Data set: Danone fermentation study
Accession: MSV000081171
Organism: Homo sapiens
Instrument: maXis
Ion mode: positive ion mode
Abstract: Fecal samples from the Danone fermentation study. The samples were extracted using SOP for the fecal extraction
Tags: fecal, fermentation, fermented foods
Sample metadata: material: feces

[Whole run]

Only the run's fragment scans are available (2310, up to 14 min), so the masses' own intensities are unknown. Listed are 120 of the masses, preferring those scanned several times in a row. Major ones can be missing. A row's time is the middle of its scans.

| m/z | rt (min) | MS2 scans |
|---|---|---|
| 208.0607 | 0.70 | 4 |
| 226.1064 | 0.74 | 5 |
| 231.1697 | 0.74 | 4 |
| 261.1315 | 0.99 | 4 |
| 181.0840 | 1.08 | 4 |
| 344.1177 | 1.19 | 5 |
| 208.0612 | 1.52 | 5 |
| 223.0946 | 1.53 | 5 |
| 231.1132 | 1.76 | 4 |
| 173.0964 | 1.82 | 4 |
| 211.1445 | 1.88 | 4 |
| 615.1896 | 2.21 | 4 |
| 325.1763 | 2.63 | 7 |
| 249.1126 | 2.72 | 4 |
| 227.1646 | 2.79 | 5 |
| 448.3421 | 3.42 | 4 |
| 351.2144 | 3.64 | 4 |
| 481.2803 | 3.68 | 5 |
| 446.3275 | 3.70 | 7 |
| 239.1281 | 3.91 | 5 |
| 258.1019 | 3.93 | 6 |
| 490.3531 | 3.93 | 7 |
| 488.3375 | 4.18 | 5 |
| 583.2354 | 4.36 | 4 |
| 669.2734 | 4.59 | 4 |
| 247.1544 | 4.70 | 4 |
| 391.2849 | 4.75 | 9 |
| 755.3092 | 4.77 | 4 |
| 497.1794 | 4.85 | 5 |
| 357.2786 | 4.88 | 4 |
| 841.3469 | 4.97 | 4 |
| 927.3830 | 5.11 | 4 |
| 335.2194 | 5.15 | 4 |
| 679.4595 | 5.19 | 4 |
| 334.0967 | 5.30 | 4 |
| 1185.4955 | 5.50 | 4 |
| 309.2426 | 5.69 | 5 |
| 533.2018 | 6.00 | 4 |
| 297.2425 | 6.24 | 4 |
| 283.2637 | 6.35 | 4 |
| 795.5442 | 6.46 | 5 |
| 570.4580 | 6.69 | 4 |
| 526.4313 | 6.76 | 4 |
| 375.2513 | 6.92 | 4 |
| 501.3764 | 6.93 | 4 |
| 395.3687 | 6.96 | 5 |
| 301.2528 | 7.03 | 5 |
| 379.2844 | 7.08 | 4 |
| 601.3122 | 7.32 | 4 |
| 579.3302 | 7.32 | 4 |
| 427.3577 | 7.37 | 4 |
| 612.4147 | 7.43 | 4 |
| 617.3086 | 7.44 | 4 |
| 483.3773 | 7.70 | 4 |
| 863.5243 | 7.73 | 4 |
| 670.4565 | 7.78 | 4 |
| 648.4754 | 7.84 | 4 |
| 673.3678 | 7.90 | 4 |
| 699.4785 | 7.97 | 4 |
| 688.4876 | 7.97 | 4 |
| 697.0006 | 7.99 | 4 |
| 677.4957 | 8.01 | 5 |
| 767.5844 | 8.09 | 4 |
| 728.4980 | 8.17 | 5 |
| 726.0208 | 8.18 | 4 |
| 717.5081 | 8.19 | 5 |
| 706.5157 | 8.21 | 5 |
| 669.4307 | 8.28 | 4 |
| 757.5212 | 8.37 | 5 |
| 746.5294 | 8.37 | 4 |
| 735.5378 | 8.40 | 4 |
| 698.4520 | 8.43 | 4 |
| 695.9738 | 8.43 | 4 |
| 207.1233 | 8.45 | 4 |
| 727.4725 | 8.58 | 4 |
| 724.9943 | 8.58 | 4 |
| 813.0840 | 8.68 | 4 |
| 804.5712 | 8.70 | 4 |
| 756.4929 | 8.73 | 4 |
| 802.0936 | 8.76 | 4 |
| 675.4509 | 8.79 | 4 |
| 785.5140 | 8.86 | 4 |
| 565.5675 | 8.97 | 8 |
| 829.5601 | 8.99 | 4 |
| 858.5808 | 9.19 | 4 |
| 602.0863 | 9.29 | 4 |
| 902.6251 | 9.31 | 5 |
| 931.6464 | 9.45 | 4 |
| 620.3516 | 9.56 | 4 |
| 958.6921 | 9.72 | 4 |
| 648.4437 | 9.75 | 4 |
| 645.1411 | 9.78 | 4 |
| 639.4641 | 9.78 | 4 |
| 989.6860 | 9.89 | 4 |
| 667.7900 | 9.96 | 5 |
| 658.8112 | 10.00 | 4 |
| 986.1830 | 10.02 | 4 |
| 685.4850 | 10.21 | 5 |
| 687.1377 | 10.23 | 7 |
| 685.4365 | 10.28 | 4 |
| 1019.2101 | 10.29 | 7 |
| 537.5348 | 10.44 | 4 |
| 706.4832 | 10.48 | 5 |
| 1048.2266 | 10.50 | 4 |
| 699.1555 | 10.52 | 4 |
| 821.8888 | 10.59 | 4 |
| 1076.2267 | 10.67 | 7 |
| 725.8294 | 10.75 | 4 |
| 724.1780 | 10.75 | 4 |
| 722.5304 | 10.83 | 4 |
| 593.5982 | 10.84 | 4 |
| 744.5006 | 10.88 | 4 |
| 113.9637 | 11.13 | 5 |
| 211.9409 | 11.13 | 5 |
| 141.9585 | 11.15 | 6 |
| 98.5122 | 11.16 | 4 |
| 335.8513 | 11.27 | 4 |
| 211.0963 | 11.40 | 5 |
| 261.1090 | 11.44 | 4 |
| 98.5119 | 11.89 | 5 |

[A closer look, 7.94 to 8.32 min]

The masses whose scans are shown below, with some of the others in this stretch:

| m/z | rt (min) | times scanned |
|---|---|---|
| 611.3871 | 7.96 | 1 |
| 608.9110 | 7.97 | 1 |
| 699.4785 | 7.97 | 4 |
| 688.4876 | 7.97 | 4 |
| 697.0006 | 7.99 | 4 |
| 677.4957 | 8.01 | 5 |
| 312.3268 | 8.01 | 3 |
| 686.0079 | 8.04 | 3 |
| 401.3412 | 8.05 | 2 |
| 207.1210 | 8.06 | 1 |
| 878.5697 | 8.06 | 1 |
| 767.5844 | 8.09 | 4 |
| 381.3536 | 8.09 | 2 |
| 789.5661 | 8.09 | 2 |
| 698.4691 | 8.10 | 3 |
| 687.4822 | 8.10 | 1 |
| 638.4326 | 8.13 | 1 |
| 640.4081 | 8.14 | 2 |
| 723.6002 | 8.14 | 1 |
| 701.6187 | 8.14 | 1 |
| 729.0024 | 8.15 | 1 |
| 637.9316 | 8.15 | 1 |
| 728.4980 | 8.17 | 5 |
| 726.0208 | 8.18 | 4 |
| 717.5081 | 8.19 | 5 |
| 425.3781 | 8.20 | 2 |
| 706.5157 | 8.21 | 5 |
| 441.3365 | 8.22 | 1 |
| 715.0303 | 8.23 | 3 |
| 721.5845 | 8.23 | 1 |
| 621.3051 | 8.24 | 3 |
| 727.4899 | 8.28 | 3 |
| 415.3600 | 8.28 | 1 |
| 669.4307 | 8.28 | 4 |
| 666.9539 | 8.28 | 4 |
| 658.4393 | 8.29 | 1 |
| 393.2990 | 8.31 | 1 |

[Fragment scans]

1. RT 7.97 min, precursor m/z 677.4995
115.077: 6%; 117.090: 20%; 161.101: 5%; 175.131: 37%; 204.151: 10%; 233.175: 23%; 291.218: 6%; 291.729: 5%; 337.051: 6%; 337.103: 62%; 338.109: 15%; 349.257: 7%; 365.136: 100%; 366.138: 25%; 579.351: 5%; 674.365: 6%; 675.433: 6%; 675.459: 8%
Ion formula probably C40H69O8+. A better scan would help confirm this.

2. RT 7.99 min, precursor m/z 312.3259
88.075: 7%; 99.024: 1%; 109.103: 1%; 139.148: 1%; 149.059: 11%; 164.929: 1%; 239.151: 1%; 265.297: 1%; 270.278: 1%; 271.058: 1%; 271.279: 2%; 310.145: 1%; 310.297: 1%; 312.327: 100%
Ion formula C20H42NO+; adduct and structure open. A better scan would help confirm this.

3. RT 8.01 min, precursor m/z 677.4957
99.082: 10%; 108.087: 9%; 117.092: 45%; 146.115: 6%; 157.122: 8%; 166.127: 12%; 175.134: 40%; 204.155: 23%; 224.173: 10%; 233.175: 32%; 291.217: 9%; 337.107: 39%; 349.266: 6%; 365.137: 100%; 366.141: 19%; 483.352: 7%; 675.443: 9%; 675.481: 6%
Small ions: 157.122 C9H17O2+.

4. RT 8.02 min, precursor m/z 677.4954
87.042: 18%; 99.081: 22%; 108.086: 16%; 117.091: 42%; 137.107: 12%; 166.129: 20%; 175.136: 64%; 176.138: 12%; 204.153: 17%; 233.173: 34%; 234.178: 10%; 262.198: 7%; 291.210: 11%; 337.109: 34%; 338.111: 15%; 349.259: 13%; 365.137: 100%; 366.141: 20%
Small ions: 137.107 C8H13N2+, 117.091 C6H13O2+, 99.081 C6H11O+.

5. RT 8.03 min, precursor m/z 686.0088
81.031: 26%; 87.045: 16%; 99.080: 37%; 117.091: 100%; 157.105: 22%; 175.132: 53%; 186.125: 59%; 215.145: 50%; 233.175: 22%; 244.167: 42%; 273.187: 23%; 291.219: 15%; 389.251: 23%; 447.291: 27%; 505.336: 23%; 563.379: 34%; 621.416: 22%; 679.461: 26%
Small ions: 117.091 C6H13O2+, 87.045 C4H7O2+.

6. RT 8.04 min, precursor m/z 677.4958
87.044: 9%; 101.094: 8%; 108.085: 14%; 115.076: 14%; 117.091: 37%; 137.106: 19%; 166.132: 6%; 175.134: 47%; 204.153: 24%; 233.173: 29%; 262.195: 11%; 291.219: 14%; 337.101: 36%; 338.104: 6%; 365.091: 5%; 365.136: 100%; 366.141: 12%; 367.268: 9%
Small ions: 117.091 C6H13O2+, 115.076 C6H11O2+, 87.044 C4H7O2+.

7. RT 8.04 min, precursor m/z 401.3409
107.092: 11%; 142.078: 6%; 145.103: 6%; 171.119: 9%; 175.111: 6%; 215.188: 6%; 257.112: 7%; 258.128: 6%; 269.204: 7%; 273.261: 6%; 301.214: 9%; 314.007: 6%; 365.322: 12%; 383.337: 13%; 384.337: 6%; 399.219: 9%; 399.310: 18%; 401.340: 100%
Ion formula C27H45O2+; adduct and structure open. A better scan would help confirm this.

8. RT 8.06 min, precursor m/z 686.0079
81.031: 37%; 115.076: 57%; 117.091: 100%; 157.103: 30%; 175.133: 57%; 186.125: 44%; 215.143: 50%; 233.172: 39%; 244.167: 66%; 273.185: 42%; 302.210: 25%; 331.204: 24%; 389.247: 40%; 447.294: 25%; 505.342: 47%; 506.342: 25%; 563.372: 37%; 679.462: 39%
Small ions: 117.091 C6H13O2+, 115.076 C6H11O2+.

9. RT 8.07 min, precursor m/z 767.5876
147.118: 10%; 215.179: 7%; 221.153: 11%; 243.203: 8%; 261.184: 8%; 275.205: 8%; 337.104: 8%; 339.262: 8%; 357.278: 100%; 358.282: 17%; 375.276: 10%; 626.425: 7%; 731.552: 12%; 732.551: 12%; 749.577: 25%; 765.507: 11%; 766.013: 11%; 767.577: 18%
Losses from the precursor: H2O to 749.577, H2O + NH3 to 732.551.

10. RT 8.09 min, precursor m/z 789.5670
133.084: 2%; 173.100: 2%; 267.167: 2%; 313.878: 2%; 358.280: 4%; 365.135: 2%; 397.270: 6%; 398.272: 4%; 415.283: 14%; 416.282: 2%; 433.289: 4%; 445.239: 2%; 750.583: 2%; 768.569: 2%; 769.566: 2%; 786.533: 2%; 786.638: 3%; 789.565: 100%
Ion formula probably C48H78NaO7+. A better scan would help confirm this.

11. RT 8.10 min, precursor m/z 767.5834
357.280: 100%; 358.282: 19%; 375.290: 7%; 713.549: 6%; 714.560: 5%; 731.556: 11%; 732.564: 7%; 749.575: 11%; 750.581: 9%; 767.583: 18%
Ion C48H79O7+, likely [M+H]+ of C48H78O7; structure open. Confidence 0.94. Likely class: Steroids and steroid derivatives.
Candidates for C48H78O7 [M+H]+, with the chance of each: CC(CCC(=O)OC1CCC2(C)C(CCC3C2CC(O)C2(C)C(C(C)CCC(=O)O)CCC32)C1)C1CCC2C3CCC4CC(O)CCC4(C)C3CC(O)C12C, p=7%; CC(CCC(=O)OC1CCC2(C)C(C1)CC(O)C1C2CCC2(C)C(C(C)CCC(=O)O)CCC12)C1CCC2C3C(O)CC4CC(O)CCC4(C)C3CCC12C, p=7%; CC(CCC(=O)O)C1CCC2C3C(O)CC4CC(OC(=O)CCC(C)C5CCC6C7CCC8CC(O)CCC8(C)C7CC(O)C56C)CCC4(C)C3CCC12C, p=3%; other, p=83%
Annotated peaks: 767.583 = C48H79O7+ precursor; 749.575 = C48H77O6+; 713.549 = C48H73O4+; 375.290 = C24H39O3+; 357.280 = C24H37O2+

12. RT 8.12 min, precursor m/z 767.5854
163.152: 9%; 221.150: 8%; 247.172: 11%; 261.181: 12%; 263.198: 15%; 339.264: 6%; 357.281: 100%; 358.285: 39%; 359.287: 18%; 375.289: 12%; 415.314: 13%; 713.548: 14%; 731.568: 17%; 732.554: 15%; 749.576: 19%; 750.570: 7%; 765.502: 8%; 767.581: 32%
Ion formula C48H79O7+; adduct and structure open. A better scan would help confirm this.

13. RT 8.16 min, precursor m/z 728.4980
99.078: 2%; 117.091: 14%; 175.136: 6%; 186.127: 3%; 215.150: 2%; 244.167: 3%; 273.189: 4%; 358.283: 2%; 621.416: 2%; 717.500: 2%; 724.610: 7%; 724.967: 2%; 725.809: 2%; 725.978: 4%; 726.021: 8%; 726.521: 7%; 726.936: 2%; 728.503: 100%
Small ions: 117.091 C6H13O2+.

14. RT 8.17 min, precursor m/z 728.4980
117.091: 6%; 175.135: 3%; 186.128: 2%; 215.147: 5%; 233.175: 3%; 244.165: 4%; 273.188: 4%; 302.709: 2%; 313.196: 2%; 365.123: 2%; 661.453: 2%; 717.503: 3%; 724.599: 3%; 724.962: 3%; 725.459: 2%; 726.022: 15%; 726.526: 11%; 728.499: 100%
Small ions: 117.091 C6H13O2+.

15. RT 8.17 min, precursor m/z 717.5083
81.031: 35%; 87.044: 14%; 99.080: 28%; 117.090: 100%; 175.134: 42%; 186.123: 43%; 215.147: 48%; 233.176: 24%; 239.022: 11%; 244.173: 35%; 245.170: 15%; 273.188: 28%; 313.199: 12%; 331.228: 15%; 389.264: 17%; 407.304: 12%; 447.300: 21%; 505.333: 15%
Small ions: 99.080 C6H11O+, 87.044 C4H7O2+.

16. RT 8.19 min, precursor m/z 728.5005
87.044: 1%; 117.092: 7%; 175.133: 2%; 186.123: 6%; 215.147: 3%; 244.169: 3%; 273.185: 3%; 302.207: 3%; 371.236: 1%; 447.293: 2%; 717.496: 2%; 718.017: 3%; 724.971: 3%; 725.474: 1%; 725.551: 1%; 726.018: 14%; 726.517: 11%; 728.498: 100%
Small ions: 117.092 C6H13O2+.

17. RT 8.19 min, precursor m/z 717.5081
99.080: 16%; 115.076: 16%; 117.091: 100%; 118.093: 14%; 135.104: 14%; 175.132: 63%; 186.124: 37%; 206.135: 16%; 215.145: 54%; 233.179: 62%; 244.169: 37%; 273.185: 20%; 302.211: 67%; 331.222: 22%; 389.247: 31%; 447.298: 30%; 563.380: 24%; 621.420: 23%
Small ions: 117.091 C6H13O2+.

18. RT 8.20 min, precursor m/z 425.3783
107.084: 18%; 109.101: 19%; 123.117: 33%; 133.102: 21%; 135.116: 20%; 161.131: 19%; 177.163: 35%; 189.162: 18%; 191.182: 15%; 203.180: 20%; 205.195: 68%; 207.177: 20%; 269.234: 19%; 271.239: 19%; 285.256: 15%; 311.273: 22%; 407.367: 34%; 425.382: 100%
Losses from the precursor: H2O to 407.367. Small ions: 133.102 C10H13+, 123.117 C9H15+.

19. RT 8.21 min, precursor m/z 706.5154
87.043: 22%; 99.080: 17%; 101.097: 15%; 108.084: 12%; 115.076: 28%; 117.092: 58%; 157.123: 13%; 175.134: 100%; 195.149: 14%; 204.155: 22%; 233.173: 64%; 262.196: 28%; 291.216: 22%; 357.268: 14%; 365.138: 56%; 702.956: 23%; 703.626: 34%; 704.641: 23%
Small ions: 157.123 C9H17O2+, 99.080 C6H11O+.

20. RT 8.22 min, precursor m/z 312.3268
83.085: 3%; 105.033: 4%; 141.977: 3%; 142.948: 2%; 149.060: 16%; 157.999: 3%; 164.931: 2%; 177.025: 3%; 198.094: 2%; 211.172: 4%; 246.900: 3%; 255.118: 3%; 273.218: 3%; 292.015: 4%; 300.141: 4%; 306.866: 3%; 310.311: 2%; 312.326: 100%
Ion formula probably C20H42NO+. A better scan would help confirm this.

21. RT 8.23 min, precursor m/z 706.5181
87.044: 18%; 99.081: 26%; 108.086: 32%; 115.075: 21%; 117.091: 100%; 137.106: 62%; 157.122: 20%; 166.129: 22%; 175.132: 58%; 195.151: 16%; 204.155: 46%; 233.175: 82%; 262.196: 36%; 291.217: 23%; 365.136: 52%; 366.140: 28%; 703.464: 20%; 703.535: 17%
Small ions: 157.122 C9H17O2+, 117.091 C6H13O2+, 99.081 C6H11O+, 87.044 C4H7O2+.

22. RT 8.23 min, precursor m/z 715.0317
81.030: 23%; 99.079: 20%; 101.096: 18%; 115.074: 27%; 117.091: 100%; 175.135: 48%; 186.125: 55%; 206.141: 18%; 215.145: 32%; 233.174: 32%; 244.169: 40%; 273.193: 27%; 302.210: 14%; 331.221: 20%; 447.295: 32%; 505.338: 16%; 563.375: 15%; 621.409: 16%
Small ions: 117.091 C6H13O2+, 101.096 C6H13O+.

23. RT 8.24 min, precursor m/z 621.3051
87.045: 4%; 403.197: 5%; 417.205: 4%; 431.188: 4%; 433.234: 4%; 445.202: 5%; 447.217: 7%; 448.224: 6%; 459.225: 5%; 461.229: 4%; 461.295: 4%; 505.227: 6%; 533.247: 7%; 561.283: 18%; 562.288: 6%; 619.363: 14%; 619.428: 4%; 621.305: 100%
Ion formula probably C37H41N4O5+. A better scan would help confirm this.

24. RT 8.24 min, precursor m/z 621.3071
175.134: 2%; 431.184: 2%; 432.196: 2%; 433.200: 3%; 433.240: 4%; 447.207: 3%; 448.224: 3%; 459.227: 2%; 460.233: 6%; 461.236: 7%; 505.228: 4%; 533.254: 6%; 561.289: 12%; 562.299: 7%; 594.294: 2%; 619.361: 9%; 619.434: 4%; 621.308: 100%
Ion formula probably C37H41N4O5+. A better scan would help confirm this.

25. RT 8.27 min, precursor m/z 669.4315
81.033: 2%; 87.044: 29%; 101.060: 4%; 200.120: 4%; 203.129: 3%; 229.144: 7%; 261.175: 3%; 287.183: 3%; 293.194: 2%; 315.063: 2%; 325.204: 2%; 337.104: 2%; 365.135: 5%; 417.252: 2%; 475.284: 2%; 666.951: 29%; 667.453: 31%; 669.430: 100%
Small ions: 101.060 C5H9O2+, 87.044 C4H7O2+.

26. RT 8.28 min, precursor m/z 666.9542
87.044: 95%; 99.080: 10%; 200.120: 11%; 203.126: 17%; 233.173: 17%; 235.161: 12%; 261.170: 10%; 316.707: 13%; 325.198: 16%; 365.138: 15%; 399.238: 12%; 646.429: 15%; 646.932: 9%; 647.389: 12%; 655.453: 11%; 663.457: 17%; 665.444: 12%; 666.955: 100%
Small ions: 99.080 C6H11O+, 87.044 C4H7O2+.

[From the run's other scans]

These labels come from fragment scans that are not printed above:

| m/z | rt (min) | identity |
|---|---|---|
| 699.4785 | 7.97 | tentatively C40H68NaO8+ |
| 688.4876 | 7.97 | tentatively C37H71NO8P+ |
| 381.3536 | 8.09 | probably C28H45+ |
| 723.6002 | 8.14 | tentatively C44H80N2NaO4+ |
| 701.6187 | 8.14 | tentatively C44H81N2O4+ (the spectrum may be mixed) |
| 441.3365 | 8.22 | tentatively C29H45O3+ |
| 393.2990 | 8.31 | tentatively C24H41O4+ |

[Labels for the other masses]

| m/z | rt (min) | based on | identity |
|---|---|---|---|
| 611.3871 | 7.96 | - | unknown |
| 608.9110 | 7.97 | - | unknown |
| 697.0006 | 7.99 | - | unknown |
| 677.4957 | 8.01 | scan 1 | tentatively C40H69O8+ |
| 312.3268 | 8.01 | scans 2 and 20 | probably C20H42NO+ |
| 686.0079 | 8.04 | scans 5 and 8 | unknown |
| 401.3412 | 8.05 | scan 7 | probably C27H45O2+ |
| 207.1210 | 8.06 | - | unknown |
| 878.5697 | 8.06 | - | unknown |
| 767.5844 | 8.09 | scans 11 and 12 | probably C48H78O7 [M+H]+ |
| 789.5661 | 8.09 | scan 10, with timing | probably [M+Na]+ of the molecule that gives 767.5844 (C48H78O7) |
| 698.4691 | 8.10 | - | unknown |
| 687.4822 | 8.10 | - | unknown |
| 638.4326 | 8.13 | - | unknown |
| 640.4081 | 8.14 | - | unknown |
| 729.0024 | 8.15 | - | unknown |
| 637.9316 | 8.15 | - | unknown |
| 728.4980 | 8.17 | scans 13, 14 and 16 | unknown |
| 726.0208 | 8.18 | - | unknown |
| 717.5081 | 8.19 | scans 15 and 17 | unknown |
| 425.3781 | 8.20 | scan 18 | unknown |
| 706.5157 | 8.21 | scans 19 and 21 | unknown |
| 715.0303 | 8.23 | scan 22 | unknown |
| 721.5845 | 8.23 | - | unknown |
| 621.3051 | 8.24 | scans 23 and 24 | tentatively C37H41N4O5+ |
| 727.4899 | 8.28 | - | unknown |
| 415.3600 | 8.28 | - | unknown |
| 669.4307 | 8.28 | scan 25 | unknown |
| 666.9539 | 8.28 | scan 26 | unknown |
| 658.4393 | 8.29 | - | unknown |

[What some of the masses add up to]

- At 8.09 min, 2 masses probably come from one molecule, C48H78O7: 767.5844 [M+H]+ and 789.5661 [M+Na]+.